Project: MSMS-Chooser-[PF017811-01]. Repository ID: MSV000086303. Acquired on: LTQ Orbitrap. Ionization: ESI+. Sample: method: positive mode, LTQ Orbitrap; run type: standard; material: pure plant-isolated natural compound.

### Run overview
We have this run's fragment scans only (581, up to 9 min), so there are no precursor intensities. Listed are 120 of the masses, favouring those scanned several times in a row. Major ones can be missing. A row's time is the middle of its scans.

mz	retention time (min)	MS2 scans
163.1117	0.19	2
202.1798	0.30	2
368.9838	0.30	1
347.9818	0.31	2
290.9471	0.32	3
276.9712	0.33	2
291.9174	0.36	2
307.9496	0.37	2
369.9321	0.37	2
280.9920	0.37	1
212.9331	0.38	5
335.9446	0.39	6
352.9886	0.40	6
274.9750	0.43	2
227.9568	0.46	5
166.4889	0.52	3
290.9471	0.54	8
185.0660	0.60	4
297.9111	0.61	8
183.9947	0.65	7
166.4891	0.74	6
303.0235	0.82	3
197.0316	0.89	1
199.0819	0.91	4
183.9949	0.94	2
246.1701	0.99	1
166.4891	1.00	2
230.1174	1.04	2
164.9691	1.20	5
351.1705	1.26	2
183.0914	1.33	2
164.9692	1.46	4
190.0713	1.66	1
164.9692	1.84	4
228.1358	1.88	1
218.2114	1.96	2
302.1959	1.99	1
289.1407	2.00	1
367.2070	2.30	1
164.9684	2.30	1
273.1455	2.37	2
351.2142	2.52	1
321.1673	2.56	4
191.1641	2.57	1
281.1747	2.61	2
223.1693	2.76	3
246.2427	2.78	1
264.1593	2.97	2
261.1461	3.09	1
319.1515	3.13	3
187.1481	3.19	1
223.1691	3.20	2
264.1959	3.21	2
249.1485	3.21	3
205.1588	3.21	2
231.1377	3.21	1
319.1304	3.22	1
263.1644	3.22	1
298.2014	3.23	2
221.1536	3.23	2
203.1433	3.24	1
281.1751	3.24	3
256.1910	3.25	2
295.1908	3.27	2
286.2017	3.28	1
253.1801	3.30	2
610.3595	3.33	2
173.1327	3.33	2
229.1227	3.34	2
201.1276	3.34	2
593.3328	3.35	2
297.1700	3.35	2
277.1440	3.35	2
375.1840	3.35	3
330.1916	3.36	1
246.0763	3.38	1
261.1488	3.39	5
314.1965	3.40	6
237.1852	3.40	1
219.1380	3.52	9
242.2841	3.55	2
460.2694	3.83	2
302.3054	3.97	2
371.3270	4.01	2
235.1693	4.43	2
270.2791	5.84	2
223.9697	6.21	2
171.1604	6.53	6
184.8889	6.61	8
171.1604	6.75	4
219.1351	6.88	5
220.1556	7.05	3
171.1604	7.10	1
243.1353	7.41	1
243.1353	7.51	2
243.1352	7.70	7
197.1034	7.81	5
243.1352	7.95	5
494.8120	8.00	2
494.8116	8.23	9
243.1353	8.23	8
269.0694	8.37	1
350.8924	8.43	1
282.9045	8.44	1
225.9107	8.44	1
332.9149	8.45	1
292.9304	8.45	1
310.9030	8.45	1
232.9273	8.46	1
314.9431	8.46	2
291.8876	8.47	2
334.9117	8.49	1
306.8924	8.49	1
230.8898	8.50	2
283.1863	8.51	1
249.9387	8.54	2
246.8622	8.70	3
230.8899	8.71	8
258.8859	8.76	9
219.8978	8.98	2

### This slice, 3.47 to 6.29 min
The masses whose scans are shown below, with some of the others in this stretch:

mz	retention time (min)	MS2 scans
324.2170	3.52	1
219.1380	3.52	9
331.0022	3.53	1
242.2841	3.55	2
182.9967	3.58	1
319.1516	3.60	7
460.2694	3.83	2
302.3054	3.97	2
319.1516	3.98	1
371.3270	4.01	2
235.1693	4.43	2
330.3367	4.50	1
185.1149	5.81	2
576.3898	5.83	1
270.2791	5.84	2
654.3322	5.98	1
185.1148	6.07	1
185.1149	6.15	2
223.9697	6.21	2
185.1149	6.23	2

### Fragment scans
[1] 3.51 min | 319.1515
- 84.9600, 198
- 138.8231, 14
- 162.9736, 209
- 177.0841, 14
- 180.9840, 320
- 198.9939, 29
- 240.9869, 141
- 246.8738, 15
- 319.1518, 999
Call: Composition C16H24NaO5+; not identified further. Another ion of the same compound would help confirm this.

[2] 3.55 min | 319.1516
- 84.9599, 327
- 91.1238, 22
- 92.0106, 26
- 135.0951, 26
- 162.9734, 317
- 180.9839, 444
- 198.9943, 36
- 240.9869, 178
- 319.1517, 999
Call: Composition C16H24NaO5+; not identified further. Another ion of the same compound would help confirm this. Much of the strong signal is not assigned to this ion.

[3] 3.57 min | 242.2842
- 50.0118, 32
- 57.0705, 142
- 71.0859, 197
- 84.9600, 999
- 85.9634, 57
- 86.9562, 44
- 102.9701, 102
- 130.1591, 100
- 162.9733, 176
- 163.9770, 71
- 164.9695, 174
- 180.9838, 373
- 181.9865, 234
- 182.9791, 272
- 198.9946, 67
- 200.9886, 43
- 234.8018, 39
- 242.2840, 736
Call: Composition C16H36N+; not identified further. Much of the strong signal is not assigned to this ion.

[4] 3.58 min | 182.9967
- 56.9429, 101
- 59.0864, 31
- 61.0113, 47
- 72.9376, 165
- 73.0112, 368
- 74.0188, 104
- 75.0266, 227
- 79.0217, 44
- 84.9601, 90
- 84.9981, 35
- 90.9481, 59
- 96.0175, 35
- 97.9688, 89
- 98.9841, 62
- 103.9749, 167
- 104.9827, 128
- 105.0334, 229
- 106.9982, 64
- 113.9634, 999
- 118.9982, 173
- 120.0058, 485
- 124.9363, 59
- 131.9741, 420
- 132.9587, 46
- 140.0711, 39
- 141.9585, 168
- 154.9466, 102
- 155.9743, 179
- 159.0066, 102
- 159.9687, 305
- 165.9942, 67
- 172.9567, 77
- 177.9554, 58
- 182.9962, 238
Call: Likely iron adduct ion: FeC4H7N4O+.

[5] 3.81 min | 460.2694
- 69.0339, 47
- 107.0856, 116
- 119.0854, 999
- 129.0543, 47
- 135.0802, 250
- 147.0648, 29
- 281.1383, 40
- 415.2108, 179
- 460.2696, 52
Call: Neutral losses: C2H7N to 415.2108. Formula candidates: C26H38NO6+, score 0.83. Under C26H38NO6+: assigned ions: 415.2108 C24H31O6+, 281.1383 C15H21O5+, 135.0802 C9H11O+, 129.0543 C6H9O3+, 119.0854 C9H11+, 107.0856 C8H11+, 69.0339 C4H5O+.

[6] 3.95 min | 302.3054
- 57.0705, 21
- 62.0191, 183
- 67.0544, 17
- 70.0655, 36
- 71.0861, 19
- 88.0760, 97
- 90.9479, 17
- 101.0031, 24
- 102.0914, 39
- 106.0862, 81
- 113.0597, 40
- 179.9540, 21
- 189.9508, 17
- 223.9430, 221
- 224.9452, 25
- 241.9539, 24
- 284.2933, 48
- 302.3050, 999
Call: Composition C18H40NO2+; not identified further.

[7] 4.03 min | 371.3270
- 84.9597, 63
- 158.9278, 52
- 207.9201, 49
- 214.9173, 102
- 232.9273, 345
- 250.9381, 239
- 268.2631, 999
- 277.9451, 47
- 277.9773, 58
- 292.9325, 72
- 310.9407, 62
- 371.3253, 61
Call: Ion formula probably C21H43N2O3+.
Peaks:
268.2631 C17H34NO+
371.3253 precursor

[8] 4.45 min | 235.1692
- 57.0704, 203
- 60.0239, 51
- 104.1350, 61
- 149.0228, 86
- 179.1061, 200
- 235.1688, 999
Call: [M+H]+ of C15H22O2; a weak lead is 3,5-Ditert-butyl-4-hydroxybenzaldehyde, CC(C)(C)c1cc(C=O)cc(C(C)(C)C)c1O or something close to it.
Candidates for C15H22O2 [M+H]+, with the chance of each:
3,5-Ditert-butyl-4-hydroxybenzaldehyde, CC(C)(C)c1cc(C=O)cc(C(C)(C)C)c1O: 0.47
3,5-Di-tert-butylsalicylaldehyde, CC(C)(C)c1cc(C=O)c(O)c(C(C)(C)C)c1: 0.13
none of these: 0.40
Peaks:
57.0704 C4H9+
179.1061 C11H15O2+ loss of C4H8
235.1688 precursor

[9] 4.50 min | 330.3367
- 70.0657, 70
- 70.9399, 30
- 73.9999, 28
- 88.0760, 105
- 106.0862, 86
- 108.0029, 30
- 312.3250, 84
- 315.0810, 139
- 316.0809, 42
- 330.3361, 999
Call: Composition C20H44NO2+; not identified further.
Candidates for C20H43NO2 [M+H]+, with the chance of each:
2-[hexadecyl(2-hydroxyethyl)amino]ethanol, CCCCCCCCCCCCCCCCN(CCO)CCO: 0.11
none of these: 0.89
Peaks:
70.0657 C4H8N+
88.0760 C4H10NO+
106.0862 C4H12NO2+
312.3250 C20H42NO+ loss of H2O
330.3361 precursor

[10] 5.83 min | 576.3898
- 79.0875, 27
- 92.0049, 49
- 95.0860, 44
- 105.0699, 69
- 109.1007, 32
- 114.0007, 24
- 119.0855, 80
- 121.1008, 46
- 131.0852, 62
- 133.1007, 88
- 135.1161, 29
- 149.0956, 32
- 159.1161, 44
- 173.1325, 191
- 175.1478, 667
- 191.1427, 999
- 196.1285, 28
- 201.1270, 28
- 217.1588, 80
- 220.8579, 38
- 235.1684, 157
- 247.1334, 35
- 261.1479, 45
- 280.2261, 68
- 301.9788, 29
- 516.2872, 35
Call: Formula candidates: C33H54NO7+, score 0.81. Under C33H54NO7+: assigned product ions: 280.2261 C17H30NO2+, 261.1479 C16H21O3+, 235.1684 C15H23O2+, 217.1588 C15H21O+, 191.1427 C13H19O+, 175.1478 C13H19+, 173.1325 C13H17+, 159.1161 C12H15+, 133.1007 C10H13+, 131.0852 C10H11+, 121.1008 C9H13+, 119.0855 C9H11+, 105.0699 C8H9+, 95.0860 C7H11+.

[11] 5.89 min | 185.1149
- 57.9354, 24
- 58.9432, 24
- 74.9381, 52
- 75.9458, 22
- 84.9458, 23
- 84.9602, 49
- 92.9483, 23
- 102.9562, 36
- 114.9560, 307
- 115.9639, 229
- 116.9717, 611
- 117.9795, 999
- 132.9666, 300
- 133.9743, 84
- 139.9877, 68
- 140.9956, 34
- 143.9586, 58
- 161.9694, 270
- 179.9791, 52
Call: Reads as inorganic or metal-containing ion.

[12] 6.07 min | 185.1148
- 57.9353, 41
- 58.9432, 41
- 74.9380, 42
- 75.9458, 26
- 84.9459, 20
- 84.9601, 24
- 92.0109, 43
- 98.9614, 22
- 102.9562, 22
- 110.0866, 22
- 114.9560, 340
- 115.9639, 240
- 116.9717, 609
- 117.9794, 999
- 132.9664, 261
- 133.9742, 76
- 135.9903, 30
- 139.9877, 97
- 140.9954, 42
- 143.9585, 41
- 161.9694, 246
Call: Reads as inorganic or metal-containing ion.

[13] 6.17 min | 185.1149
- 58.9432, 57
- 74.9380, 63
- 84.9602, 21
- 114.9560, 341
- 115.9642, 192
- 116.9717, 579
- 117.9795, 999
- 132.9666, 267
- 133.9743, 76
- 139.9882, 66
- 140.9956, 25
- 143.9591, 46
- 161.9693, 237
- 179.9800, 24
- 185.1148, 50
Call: Reads as inorganic or metal-containing ion.

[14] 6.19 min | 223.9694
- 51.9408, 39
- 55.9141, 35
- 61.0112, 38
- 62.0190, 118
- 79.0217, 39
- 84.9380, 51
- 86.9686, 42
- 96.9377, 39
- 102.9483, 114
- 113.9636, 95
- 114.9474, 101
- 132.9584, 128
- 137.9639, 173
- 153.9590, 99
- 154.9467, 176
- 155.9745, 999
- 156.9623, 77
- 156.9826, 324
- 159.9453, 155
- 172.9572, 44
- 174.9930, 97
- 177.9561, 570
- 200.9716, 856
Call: Reads as inorganic or metal-containing ion.

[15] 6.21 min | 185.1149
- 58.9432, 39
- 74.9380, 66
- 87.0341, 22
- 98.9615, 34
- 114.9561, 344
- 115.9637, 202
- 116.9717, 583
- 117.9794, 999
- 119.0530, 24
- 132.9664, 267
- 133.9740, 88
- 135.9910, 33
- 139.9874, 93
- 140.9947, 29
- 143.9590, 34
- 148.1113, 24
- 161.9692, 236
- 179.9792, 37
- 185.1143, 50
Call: Reads as inorganic or metal-containing ion.

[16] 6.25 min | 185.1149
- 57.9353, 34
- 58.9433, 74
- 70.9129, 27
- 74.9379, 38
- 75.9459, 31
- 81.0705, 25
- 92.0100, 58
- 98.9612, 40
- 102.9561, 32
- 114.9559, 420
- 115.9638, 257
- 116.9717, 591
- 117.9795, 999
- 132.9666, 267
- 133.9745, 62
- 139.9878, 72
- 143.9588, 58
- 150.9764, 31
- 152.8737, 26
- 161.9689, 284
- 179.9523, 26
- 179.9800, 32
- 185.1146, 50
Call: Reads as inorganic or metal-containing ion.

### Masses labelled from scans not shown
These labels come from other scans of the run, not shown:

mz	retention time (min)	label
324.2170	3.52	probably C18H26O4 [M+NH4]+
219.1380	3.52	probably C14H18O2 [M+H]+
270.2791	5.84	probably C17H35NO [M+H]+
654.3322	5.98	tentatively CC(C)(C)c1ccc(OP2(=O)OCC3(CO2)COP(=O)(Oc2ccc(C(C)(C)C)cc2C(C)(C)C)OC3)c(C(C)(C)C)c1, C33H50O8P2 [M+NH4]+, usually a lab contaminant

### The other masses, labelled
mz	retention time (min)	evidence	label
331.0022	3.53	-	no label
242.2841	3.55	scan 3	probably C16H36N+ (the spectrum may be mixed)
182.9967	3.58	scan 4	probably an iron adduct ion
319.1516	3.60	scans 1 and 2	probably C16H24NaO5+
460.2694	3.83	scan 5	no label
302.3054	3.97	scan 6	probably C18H40NO2+
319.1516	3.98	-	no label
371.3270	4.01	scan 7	tentatively C21H43N2O3+
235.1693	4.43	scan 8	tentatively 3,5-Ditert-butyl-4-hydroxybenzaldehyde or an isomer, C15H22O2 [M+H]+, usually a lab contaminant
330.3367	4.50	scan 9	C20H44NO2+
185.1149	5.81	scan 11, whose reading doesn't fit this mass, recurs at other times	no label (perhaps background, or a peak's tail)
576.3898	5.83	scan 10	no label
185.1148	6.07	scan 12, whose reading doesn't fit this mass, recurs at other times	no label (perhaps background, or a peak's tail)
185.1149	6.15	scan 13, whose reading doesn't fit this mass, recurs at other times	no label (perhaps background, or a peak's tail)
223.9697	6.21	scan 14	probably an inorganic or metal-containing ion
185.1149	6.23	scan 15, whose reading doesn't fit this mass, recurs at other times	no label (perhaps background, or a peak's tail)